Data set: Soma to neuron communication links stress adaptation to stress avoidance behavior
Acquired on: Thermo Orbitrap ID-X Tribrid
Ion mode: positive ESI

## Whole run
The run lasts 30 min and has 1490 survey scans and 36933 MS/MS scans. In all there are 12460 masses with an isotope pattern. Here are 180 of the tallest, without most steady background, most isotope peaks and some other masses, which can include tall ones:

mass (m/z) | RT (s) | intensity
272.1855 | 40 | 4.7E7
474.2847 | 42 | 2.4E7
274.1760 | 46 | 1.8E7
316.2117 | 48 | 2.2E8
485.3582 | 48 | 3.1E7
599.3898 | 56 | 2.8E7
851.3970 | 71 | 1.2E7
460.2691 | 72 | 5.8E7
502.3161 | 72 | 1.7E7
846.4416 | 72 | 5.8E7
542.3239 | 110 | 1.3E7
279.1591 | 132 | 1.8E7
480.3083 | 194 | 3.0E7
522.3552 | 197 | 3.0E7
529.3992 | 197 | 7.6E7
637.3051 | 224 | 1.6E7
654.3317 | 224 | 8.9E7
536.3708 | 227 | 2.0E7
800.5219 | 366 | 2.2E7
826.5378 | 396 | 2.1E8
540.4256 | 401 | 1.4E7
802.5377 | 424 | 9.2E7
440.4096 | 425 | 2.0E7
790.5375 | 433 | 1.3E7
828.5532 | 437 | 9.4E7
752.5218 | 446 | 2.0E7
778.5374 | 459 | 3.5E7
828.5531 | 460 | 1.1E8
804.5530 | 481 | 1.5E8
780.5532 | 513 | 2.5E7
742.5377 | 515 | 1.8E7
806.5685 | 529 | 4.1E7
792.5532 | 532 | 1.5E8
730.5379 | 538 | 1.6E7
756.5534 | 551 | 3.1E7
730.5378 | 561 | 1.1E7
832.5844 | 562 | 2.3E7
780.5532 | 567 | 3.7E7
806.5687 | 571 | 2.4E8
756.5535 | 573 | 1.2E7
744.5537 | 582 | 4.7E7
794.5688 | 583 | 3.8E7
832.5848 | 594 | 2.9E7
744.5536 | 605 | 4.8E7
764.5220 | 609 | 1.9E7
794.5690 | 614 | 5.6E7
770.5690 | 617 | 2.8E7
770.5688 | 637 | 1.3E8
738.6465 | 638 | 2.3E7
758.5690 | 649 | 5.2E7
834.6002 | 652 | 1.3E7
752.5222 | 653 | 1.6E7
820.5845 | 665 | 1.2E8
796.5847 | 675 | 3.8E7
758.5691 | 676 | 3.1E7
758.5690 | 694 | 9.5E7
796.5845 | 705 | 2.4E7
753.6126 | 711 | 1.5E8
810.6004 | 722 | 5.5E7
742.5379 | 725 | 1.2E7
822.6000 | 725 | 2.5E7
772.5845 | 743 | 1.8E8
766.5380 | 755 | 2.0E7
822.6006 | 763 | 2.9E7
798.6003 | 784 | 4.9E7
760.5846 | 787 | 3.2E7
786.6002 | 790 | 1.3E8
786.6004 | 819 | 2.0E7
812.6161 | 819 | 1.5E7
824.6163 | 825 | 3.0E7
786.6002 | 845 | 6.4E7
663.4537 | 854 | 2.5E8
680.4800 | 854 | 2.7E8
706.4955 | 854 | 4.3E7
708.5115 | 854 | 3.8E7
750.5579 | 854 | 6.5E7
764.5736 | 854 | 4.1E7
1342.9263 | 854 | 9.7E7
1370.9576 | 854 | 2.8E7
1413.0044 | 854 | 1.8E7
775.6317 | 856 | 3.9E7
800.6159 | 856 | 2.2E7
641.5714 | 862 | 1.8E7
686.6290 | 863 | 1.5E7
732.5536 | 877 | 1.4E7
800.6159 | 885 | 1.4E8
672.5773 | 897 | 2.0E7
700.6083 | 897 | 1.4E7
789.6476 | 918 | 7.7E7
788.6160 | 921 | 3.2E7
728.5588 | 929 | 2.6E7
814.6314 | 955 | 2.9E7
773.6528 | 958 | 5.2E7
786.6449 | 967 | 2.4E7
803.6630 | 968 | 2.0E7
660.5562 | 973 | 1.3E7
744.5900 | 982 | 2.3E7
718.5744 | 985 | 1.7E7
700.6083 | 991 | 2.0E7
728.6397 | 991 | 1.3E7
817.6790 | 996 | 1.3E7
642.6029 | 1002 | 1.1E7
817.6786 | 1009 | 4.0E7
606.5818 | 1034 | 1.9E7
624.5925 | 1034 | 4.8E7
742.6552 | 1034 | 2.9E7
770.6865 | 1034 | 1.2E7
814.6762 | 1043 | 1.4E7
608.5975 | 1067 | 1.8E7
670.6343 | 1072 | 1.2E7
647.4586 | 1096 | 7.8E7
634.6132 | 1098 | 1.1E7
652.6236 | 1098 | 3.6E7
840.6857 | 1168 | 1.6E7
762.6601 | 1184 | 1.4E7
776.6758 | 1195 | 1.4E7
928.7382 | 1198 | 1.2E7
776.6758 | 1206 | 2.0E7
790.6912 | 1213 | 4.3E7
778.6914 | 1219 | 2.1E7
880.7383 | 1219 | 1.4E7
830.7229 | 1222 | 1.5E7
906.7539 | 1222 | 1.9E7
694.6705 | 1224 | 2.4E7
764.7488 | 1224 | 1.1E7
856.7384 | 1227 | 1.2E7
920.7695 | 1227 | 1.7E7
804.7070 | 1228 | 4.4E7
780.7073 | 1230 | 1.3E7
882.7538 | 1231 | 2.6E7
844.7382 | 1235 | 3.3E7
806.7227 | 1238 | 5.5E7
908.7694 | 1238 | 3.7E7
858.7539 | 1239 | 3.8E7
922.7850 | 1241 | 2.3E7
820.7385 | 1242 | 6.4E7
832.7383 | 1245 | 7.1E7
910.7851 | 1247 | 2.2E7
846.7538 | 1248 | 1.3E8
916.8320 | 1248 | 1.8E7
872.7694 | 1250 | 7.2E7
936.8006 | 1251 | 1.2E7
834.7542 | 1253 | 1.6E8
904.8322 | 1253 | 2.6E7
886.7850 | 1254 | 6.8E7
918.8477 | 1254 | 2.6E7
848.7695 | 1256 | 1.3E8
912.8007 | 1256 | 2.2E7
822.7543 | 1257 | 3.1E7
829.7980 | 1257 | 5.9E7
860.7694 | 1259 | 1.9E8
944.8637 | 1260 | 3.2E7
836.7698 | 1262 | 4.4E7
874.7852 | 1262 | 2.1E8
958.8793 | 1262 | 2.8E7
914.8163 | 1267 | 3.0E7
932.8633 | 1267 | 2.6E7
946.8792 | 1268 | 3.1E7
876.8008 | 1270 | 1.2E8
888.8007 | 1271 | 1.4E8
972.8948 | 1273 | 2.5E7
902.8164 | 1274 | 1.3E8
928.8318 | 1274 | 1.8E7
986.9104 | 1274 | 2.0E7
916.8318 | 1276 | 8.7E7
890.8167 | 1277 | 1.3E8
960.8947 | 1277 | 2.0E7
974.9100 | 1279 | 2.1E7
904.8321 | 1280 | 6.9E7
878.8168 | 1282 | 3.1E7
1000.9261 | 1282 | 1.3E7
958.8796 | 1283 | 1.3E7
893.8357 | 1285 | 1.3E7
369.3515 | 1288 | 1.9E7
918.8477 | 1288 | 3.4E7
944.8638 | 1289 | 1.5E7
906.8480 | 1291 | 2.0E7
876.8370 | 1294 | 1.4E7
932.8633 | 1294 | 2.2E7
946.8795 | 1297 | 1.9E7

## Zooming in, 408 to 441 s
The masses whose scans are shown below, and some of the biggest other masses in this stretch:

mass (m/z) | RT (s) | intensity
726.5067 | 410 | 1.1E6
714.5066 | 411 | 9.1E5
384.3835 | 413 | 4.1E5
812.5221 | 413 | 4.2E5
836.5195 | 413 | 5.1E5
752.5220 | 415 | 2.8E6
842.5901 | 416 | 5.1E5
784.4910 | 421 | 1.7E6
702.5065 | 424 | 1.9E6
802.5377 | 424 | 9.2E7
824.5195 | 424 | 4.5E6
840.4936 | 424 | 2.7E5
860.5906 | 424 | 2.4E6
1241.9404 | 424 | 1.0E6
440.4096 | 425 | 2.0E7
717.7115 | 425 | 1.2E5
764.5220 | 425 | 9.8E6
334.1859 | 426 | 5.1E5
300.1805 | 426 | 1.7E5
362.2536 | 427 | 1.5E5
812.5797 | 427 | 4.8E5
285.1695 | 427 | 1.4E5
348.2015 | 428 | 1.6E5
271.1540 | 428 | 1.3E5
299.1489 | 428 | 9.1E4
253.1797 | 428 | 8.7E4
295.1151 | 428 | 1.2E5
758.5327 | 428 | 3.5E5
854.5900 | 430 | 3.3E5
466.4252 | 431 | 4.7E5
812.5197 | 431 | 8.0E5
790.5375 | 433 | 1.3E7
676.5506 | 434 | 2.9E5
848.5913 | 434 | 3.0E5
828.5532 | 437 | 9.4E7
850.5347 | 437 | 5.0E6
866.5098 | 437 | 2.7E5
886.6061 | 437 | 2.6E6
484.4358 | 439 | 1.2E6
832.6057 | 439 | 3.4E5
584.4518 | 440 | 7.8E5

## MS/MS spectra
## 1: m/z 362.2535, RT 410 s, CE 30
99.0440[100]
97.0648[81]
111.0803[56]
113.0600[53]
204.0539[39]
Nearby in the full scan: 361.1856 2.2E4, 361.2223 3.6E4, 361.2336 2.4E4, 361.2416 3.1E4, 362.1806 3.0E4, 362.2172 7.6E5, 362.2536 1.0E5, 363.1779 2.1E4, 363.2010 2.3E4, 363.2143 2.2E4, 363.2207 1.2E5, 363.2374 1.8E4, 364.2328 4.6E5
The ion is C18H36NO6+. Confidence 0.90.
Annotated peaks: 113.0600 C6H9O2+ | 111.0803 C7H11O+ | 99.0440 C5H7O2+ | 97.0648 C6H9O+

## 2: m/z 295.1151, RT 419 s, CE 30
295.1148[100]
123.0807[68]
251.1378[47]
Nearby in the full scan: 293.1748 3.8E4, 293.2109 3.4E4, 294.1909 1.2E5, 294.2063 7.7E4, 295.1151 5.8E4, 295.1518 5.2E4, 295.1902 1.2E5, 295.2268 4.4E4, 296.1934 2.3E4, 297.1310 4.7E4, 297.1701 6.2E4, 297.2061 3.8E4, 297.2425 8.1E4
Tentative composition C13H20NaO6+. This ion alone may not settle the call. Confidence 0.78. The spectrum may be mixed.
Annotated peaks: 295.1148 C13H20NaO6+ precursor | 123.0807 C8H11O+

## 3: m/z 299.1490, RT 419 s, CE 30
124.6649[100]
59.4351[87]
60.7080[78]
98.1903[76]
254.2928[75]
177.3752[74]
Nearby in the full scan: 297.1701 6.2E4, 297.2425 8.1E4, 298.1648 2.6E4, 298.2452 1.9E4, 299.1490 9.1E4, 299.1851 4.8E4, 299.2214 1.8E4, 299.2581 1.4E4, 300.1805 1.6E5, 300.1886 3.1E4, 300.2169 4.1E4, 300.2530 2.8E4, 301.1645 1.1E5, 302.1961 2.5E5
Tentative composition C15H23O6+. This ion alone may not settle the call. Some main peaks are unassigned, so the spectrum may be mixed.

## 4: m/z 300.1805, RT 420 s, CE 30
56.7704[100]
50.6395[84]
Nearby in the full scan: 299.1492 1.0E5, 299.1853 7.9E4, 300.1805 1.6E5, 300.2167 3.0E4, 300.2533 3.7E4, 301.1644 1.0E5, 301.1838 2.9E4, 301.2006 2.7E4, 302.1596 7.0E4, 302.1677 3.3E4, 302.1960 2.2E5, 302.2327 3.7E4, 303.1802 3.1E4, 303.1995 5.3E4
Tentative composition C15H26NO5+. This scan alone may not settle the call. Some main peaks are unassigned, so the spectrum may be mixed.

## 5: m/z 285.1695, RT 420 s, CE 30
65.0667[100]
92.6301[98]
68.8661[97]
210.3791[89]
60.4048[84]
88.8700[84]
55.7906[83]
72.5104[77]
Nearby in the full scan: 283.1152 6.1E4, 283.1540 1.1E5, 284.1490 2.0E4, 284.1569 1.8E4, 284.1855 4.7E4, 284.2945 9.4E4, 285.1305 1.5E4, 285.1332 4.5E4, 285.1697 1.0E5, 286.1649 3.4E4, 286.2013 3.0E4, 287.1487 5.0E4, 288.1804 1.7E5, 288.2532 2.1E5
Tentative composition C15H25O5+. This scan alone may not settle the call. Some main peaks are unassigned, so the spectrum may be mixed.

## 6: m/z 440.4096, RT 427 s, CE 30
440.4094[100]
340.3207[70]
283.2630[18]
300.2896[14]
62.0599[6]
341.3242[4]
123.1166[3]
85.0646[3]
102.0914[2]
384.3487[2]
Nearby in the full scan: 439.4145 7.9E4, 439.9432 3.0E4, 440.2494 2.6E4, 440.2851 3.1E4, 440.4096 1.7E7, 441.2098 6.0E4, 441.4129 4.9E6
The ion is C27H54NO3+. Confidence 0.99. Class: Fatty Acyls. Possibly formed in the source.
Annotated peaks: 440.4094 C27H54NO3+ precursor | 340.3207 C21H42NO2+ | 300.2896 C18H38NO2+ | 283.2630 C18H35O2+ | 123.1166 C9H15+ | 62.0599 C2H8NO+

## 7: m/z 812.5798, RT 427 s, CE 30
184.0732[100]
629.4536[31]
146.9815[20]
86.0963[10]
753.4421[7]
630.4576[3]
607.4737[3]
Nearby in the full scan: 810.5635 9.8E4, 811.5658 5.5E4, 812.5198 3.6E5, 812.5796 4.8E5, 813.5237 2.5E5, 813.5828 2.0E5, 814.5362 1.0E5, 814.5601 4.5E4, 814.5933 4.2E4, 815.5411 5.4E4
Tentative composition C45H83NO9P+.
Annotated peaks: 629.4536 C35H66O7P+ | 184.0732 C5H15NO4P+ | 86.0963 C5H12N+

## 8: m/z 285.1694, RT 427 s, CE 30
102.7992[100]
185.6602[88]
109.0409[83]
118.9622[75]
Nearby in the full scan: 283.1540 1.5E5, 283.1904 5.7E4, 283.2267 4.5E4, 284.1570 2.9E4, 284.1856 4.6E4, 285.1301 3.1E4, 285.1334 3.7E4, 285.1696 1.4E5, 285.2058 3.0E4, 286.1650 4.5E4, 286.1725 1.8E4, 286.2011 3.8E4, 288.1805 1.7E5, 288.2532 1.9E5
Tentative composition C15H25O5+. This scan alone may not settle the call. Some main peaks are unassigned, so the spectrum may be mixed.

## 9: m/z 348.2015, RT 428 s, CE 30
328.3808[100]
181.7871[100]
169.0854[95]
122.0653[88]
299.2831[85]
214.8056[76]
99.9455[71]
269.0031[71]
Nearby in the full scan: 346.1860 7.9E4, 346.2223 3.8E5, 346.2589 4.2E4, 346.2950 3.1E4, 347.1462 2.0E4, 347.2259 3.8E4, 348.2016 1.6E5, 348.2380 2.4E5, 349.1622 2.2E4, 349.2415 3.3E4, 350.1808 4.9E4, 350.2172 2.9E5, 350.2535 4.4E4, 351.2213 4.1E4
Tentative composition C16H30NO7+. This ion alone may not settle the call. Some main peaks are unassigned, so the spectrum may be mixed. The spectrum may be mixed.

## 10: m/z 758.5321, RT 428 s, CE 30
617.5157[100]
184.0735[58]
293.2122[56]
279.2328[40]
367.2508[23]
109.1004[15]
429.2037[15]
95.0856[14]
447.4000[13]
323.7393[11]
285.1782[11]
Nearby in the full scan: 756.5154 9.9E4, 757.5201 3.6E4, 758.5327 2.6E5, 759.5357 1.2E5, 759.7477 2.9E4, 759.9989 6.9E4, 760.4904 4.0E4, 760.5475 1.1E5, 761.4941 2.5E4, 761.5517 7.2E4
The ion is C41H77NO9P+.

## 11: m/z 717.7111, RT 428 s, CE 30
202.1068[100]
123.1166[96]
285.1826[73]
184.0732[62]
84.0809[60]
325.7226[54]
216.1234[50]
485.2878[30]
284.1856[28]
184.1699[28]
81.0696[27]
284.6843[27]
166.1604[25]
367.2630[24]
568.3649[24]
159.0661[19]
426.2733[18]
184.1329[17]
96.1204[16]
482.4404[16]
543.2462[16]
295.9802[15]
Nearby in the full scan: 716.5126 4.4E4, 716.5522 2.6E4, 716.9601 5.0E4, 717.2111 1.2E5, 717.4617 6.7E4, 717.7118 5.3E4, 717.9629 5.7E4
Fragments with one fitting formula: 159.0661 C8H7N4+, 123.1166 C9H15+, 84.0809 C5H10N+, 81.0696 C6H9+. The spectrum may be mixed.

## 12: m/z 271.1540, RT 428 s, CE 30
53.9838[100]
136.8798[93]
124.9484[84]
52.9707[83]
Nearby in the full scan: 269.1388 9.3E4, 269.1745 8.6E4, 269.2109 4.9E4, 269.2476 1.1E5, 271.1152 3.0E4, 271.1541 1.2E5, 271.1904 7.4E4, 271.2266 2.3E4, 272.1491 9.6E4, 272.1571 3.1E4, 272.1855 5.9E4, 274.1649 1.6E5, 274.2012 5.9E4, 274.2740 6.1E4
The ion is C14H23O5+. This ion alone may not settle the call. Some main peaks are unassigned, so the spectrum may be mixed. The spectrum may be mixed.

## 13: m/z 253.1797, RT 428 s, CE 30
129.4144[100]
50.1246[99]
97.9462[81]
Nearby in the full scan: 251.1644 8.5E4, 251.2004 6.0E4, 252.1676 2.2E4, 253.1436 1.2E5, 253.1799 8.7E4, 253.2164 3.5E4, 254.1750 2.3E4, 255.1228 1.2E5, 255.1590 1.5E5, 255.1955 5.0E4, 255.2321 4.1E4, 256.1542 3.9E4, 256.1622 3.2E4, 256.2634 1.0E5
Tentative composition C15H25O3+. This scan alone may not settle the call. Some main peaks are unassigned, so the spectrum may be mixed. The spectrum may be mixed.

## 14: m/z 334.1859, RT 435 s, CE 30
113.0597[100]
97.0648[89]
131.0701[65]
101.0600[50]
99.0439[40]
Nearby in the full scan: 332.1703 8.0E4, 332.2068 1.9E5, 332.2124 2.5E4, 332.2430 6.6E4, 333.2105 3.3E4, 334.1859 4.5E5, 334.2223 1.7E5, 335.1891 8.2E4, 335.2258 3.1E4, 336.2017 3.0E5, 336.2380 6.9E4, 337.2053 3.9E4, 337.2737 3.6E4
The ion is C15H28NO7+. Confidence 0.92.
Annotated peaks: 131.0701 C6H11O3+ | 113.0597 C6H9O2+ | 101.0600 C5H9O2+ | 99.0439 C5H7O2+ | 97.0648 C6H9O+

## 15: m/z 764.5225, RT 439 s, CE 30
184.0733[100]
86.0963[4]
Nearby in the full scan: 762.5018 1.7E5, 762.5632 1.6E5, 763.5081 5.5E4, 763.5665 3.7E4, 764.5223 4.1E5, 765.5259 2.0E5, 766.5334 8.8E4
The ion is C43H75NO8P+. Confidence 0.99. Class: Glycerophospholipids.
Annotated peaks: 184.0733 C5H15NO4P+

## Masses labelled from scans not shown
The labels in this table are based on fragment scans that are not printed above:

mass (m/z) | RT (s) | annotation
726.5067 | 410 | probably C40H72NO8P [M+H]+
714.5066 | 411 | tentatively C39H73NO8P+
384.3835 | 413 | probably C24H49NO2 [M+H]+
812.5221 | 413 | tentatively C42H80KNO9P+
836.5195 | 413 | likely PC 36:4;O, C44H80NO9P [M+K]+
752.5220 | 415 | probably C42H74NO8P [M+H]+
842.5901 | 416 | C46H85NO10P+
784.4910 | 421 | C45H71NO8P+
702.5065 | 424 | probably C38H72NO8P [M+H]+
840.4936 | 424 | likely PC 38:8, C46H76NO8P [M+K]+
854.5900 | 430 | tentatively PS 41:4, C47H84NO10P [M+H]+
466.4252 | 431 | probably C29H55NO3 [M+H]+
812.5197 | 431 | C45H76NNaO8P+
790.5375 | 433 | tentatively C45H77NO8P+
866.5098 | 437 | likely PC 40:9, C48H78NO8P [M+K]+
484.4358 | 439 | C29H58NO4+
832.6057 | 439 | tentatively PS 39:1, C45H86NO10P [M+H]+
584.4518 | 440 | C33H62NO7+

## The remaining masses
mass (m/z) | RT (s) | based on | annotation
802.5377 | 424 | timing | probably [M+H]+ of the molecule that gives 840.4936 (likely PC 38:8)
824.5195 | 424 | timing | probably [M+Na]+ of the molecule that gives 840.4936 (likely PC 38:8)
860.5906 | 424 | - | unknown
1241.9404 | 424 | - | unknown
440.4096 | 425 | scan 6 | C27H54NO3+
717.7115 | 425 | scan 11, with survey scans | probably an isotope peak of 717.2108
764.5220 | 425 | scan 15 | C43H75NO8P+
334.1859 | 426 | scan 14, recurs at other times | C15H28NO7+ (perhaps background, or a peak's tail)
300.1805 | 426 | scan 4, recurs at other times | tentatively C15H26NO5+ (the spectrum may be mixed) (perhaps background, or a peak's tail)
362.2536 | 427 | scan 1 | C18H36NO6+
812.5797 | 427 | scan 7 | tentatively C45H83NO9P+
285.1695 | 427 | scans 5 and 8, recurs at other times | tentatively C15H25O5+ (the spectrum may be mixed) (perhaps background, or a peak's tail)
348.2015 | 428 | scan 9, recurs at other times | tentatively C16H30NO7+ (the spectrum may be mixed) (perhaps background, or a peak's tail)
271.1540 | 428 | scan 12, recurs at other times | probably C14H23O5+ (the spectrum may be mixed) (perhaps background, or a peak's tail)
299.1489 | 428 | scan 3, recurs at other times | tentatively C15H23O6+ (the spectrum may be mixed) (perhaps background, or a peak's tail)
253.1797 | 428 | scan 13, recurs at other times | tentatively C15H25O3+ (the spectrum may be mixed) (perhaps background, or a peak's tail)
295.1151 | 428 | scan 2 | tentatively C13H20NaO6+ (the spectrum may be mixed)
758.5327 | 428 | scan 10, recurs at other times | probably C41H77NO9P+ (perhaps background, or a peak's tail)
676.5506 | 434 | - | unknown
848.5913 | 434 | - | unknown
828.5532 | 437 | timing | probably [M+H]+ of the molecule that gives 866.5098 (likely PC 40:9)
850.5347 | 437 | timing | probably [M+Na]+ of the molecule that gives 866.5098 (likely PC 40:9)
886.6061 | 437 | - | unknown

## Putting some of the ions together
- At 424 s, 3 masses probably come from one molecule, likely PC 38:8 (C46H76NO8P): 840.4936 [M+K]+, 802.5377 [M+H]+ and 824.5195 [M+Na]+.
- At 437 s, 3 masses probably come from one molecule, likely PC 40:9 (C48H78NO8P): 866.5098 [M+K]+, 828.5532 [M+H]+ and 850.5347 [M+Na]+.